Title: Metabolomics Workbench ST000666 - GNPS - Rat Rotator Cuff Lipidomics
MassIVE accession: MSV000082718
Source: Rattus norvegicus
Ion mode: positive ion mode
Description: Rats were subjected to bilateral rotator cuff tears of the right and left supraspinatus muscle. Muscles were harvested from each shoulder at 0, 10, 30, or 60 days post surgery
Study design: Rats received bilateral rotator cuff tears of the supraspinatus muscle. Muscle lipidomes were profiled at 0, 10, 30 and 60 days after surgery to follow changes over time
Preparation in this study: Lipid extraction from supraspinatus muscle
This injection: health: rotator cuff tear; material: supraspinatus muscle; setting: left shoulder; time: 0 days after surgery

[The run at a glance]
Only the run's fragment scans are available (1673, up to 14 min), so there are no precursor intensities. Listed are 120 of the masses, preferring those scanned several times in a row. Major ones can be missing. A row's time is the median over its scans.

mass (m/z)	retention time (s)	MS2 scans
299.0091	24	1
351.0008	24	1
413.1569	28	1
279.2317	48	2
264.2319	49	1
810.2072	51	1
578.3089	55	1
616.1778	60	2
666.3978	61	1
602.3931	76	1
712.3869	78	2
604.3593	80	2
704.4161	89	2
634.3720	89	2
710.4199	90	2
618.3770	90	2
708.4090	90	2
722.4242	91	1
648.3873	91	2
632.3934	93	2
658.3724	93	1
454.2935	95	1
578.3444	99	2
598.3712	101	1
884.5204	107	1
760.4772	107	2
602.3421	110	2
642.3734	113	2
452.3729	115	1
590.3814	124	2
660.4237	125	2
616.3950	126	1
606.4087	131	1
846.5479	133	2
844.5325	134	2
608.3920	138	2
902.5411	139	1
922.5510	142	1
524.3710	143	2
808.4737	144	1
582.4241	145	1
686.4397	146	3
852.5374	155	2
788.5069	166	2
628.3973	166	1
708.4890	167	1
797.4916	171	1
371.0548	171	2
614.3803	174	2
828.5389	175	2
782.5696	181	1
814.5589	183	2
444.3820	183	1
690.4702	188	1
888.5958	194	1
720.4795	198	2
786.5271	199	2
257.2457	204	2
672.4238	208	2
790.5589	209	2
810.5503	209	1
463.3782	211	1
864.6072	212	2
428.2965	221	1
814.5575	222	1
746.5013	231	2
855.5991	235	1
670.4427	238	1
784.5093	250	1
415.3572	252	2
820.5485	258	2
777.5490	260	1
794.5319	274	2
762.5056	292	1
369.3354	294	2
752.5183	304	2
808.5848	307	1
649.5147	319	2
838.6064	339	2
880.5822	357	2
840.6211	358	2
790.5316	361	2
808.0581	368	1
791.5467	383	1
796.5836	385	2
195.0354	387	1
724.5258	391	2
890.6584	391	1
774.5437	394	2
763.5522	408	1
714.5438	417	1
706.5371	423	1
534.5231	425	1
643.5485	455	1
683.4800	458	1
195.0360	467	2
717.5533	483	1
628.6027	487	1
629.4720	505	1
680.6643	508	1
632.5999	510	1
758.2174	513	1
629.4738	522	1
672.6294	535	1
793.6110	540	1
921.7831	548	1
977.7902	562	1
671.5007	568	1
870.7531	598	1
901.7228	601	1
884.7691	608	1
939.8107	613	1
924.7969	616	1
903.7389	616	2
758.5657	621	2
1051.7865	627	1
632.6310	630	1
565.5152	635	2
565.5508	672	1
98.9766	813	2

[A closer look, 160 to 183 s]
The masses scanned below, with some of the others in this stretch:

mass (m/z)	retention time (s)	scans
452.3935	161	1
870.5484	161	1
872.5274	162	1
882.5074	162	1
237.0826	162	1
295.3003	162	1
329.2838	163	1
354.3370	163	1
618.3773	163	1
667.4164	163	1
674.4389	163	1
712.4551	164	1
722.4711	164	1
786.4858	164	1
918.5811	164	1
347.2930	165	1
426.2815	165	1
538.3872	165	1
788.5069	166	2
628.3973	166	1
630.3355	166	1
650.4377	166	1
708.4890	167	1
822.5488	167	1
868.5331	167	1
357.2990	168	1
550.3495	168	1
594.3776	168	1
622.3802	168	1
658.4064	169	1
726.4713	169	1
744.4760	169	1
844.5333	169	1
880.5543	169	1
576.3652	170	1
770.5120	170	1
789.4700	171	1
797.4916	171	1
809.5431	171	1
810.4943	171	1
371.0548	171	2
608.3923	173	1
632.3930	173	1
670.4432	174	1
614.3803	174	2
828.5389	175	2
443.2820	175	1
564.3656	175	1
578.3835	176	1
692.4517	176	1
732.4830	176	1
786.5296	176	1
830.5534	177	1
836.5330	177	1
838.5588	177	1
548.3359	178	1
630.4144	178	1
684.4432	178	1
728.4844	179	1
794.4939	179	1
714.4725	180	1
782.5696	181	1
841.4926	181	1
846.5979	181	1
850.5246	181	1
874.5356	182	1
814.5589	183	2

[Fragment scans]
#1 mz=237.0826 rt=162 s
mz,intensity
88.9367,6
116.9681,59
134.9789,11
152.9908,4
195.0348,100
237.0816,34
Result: Reads as inorganic or metal-containing ion.

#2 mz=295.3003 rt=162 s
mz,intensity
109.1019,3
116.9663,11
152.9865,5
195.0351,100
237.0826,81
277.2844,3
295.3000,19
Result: Ion formula C20H39O+; adduct and structure open. Possibly formed in the source. Much of the strong signal is not assigned to this ion.

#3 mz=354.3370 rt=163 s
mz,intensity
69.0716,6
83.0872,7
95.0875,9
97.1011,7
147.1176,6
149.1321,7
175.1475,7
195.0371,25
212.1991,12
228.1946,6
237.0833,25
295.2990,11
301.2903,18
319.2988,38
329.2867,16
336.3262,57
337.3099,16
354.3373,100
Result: Best ion formula, uncertain: C22H44NO2+.
Fragment ions:
  97.1011 C7H13+
  147.1176 C11H15+
  149.1321 C11H17+
  175.1475 C13H19+
  228.1946 C13H26NO2+
  295.2990 C20H39O+ loss of C2H5NO
  301.2903 C22H37+ loss of 2 H2O + NH3
  319.2988 C22H39O+ loss of H2O + NH3
  336.3262 C22H42NO+ loss of H2O
  337.3099 C22H41O2+ loss of NH3
  354.3373 C22H44NO2+ (precursor)

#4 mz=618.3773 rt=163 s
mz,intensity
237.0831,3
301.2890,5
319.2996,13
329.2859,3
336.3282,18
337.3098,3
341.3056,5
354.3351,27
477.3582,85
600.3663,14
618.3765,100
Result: Mass differences fit H2O to 600.3663, C2H8NO4P to 477.3582. No confident formula. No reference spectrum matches.

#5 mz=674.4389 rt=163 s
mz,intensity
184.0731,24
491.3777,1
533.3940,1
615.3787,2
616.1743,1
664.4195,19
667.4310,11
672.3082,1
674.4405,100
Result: A weak lead: PS O-29:3, C35H64NO9P, [M+H]+.

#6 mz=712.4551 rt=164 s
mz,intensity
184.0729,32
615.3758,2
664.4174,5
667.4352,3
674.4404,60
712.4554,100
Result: A weak lead: PS O-32:5, C38H66NO9P, [M+H]+.
Fragment ions:
  667.4352 C37H64O8P+ loss of CH3NO
  674.4404 C35H65NO9P+ loss of C3H2
  712.4554 C38H67NO9P+ (precursor)

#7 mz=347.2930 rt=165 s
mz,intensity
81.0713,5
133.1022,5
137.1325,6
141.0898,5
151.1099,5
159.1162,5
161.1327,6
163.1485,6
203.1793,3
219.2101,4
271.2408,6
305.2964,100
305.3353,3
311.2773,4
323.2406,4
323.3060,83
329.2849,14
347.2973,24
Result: Best ion formula, uncertain: C23H39O2+. Much of the strong signal is not assigned to this ion.

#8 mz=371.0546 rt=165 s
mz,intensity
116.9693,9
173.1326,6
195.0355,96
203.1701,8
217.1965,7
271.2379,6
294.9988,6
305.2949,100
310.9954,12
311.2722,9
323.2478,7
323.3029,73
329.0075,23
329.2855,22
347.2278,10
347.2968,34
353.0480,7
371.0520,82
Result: Mass differences fit C3H6 to 329.0075. No confident formula. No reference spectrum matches.

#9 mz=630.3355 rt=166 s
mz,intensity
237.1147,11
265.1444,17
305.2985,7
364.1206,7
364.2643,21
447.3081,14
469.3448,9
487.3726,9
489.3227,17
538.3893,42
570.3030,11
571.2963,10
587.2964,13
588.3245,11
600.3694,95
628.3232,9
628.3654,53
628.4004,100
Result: Best ion formula, uncertain: C29H54NNaO10P+. Another ion of the same compound would help confirm this. Much of the strong signal is not assigned to this ion.

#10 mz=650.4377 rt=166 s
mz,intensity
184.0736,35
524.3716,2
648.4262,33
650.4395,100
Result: Ion formula C33H65NO9P+; adduct and structure open.
Fragment ions:
  524.3716 C26H55NO7P+
  650.4395 C33H65NO9P+ (precursor)

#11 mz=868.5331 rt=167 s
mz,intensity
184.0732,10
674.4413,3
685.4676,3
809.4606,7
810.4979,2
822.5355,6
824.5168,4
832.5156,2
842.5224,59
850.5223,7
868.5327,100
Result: Mass differences fit H2O to 850.5223, C3H9N to 809.4606. No confident formula. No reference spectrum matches.

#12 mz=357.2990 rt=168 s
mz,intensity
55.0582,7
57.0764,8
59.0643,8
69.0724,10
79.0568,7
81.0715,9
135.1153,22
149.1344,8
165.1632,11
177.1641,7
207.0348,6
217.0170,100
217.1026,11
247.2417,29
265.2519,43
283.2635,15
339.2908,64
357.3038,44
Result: Ion formula C21H41O4+; adduct and structure open. Class: Glycerolipids.
Fragment ions:
  165.1632 C12H21+
  177.1641 C13H21+
  247.2417 C18H31+
  265.2519 C18H33O+ loss of C3H8O3
  283.2635 C18H35O2+ loss of C3H6O2
  339.2908 C21H39O3+ loss of H2O
  357.3038 C21H41O4+ (precursor)

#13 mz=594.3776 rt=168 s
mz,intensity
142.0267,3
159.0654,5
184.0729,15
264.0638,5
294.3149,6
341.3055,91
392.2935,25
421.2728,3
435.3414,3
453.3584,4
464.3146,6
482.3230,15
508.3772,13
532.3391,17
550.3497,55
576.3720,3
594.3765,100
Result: Mass differences fit C3H2O3 to 508.3772. Ranked ion formulas (unconfirmed): C29H57NO9P+ 0.14. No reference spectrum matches.

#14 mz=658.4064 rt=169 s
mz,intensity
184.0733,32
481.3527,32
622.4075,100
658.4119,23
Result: Best ion formula, uncertain: C34H61NO9P+.

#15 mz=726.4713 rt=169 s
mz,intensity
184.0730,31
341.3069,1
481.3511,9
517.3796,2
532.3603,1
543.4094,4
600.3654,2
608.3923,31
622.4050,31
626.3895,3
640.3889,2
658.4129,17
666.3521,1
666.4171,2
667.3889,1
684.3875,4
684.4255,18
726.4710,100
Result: Mass differences fit C3H6 to 684.4255, C5H8 to 658.4129. Ranked ion formulas (unconfirmed): C46H64NO6+ 0.20. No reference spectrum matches.

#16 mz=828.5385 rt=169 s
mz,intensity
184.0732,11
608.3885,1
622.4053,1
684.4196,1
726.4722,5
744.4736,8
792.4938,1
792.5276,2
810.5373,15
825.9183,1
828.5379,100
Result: Best ion formula, uncertain: C44H79NO11P+.
Fragment ions:
  622.4053 C31H61NO9P+
  726.4722 C39H69NO9P+
  744.4736 C43H69O8P+•
  828.5379 C44H79NO11P+ (precursor)
Structure candidates for C44H78NO11P [M+H]+, most likely first:
  CCCCCC=CCC1C(=CC2OC2CCCC(=O)OC(COC(=O)CCCCCCCCCCCCCCC)COP(=O)([O-])OCC[N+](C)(C)C)C(=O)CC1O (0.25)
  CCC=CCC(O)C=CC1C2CC(OO2)C1CC=CCCCC(=O)OC(COC(=O)CCCCCCCCCCCCCCC)COP(=O)([O-])OCC[N+](C)(C)C (0.05)
  not listed (0.70)

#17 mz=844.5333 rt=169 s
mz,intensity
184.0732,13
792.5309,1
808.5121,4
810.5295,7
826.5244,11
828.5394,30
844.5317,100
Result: Mass differences fit H2O to 826.5244, 2 H2O to 808.5121. No confident formula. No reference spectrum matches.

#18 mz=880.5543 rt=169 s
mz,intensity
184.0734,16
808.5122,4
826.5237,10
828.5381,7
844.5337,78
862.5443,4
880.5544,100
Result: Mass differences fit 2 H2O to 844.5337, 3 H2O to 826.5237. No confident formula. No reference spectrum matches.

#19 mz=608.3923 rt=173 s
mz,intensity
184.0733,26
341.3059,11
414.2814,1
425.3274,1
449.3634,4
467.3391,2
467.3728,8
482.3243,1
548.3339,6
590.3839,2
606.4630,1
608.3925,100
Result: Ion formula C30H59NO9P+; adduct and structure open. Class: Glycerophospholipids.
Fragment ions:
  341.3059 C21H41O3+
  449.3634 C28H49O4+
  467.3391 C27H47O6+
  467.3728 C28H51O5+
  548.3339 C27H51NO8P+ loss of C3H8O
  590.3839 C30H57NO8P+ loss of H2O
  608.3925 C30H59NO9P+ (precursor)

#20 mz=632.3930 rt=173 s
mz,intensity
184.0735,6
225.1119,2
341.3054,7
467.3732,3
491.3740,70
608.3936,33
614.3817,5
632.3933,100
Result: Ranked ion formulas (unconfirmed): C39H54NO6+ 0.67. If C39H54NO6+: peaks explained: 614.3817 C39H52NO5+, 341.3054 C21H41O3+. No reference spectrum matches.

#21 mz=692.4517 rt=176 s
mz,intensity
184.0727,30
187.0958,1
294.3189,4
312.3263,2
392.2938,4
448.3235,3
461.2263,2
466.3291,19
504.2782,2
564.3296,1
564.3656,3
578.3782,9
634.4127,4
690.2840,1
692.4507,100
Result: Ranked ion formulas (unconfirmed): C42H62NO7+ 0.25. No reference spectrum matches.

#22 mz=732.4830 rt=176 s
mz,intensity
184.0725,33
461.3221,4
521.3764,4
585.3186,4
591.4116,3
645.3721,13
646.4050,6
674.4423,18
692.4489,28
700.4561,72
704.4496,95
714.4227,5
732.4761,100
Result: Mass differences fit CH4O to 700.4561. Ranked ion formulas (unconfirmed): C45H66NO7+ 0.20. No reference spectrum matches.

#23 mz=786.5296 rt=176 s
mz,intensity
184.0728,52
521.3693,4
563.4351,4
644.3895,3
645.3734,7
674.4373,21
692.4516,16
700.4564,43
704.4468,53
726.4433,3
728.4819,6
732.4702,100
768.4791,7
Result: A weak lead: PC 34:4;O2, C42H76NO10P, [M+H]+. This scan alone may not settle the call.
Fragment ions:
  645.3734 C33H58O10P+
  674.4373 C35H65NO9P+
  692.4516 C35H67NO10P+ loss of C7H10
  700.4564 C37H67NO9P+ loss of C5H10O
  704.4468 C36H67NO10P+ loss of C6H10
  732.4702 C42H69O8P+•

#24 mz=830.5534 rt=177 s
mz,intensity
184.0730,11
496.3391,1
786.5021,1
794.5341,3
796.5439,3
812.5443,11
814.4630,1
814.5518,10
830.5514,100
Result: Best ion formula, uncertain: C44H81NO11P+. This scan alone may not settle the call.
Fragment ions:
  496.3391 C24H51NO7P+
  794.5341 C44H77NO9P+ loss of 2 H2O
  812.5443 C44H79NO10P+ loss of H2O
  830.5514 C44H81NO11P+ (precursor)

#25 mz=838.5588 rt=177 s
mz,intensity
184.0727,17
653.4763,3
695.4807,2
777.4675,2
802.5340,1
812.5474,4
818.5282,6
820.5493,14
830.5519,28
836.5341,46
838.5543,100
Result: Best ion formula, uncertain: C46H81NO10P+.

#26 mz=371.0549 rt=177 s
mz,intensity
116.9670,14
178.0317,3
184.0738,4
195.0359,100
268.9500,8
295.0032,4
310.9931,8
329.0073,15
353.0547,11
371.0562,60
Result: Reads as metal adduct ion. This scan alone may not settle the call.

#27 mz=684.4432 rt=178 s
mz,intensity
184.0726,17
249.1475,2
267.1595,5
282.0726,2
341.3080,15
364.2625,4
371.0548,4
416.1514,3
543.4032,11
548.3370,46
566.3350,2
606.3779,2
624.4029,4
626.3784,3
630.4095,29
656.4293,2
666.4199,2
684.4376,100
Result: Ranked ion formulas (unconfirmed): C38H63NNaO8+ 0.14. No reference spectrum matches.

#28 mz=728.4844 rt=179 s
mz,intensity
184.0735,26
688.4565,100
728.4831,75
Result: Likely the lipid PS O-33:4 (C39H70NO9P, [M+H]+).
Fragment ions:
  688.4565 C36H67NO9P+ loss of C3H4
  728.4831 C39H71NO9P+ (precursor)

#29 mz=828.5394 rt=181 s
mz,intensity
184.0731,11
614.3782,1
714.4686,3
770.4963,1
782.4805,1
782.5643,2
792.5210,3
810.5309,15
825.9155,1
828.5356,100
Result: Best ion formula, uncertain: C44H79NO11P+. This scan alone may not settle the call.
Fragment ions:
  714.4686 C38H69NO9P+
  792.5210 C44H75NO9P+ loss of 2 H2O
  810.5309 C44H77NO10P+ loss of H2O
  828.5356 C44H79NO11P+ (precursor)
Structure candidates for C44H78NO11P [M+H]+, most likely first:
  CCCCCC=CCC1C(=CC2OC2CCCC(=O)OC(COC(=O)CCCCCCCCCCCCCCC)COP(=O)([O-])OCC[N+](C)(C)C)C(=O)CC1O (0.16)
  not listed (0.84)

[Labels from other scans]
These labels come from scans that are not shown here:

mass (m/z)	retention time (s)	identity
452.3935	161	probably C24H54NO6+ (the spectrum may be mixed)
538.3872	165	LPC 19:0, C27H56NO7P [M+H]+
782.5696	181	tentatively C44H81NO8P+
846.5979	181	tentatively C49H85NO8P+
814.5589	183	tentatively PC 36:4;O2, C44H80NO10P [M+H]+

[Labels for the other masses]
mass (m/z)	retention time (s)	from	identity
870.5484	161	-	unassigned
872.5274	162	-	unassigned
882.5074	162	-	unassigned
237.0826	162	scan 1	probably an inorganic or metal-containing ion
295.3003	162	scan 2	probably C20H39O+ (the spectrum may be mixed)
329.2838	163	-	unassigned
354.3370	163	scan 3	tentatively C22H44NO2+
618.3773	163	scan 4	unassigned
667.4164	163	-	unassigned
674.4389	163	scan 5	tentatively PS O-29:3, C35H64NO9P [M+H]+
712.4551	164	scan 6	tentatively PS O-32:5, C38H66NO9P [M+H]+
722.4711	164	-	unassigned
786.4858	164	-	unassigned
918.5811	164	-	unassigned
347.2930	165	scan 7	tentatively C23H39O2+ (the spectrum may be mixed)
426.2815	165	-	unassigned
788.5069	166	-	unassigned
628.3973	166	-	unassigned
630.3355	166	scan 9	tentatively C29H54NNaO10P+ (the spectrum may be mixed)
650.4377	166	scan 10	C33H65NO9P+
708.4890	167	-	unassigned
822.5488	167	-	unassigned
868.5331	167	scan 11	unassigned
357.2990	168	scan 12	C21H41O4+
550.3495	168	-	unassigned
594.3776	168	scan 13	unassigned
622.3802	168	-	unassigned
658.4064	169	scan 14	tentatively C34H61NO9P+
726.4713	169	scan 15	unassigned
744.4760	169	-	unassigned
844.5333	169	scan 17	unassigned
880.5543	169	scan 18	unassigned
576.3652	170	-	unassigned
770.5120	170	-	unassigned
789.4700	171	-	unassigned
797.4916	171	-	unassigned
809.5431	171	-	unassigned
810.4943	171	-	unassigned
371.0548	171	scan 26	probably a metal adduct ion
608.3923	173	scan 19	C30H59NO9P+
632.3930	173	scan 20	unassigned
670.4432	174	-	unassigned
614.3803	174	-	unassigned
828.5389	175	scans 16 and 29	tentatively C44H79NO11P+
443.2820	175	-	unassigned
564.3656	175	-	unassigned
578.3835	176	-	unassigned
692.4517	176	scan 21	unassigned
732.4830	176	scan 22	unassigned
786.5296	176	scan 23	tentatively PC 34:4;O2, C42H76NO10P [M+H]+
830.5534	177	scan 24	tentatively C44H81NO11P+
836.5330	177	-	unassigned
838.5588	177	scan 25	tentatively C46H81NO10P+
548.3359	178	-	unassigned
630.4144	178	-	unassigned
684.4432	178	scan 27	unassigned
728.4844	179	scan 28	likely PS O-33:4, C39H70NO9P [M+H]+
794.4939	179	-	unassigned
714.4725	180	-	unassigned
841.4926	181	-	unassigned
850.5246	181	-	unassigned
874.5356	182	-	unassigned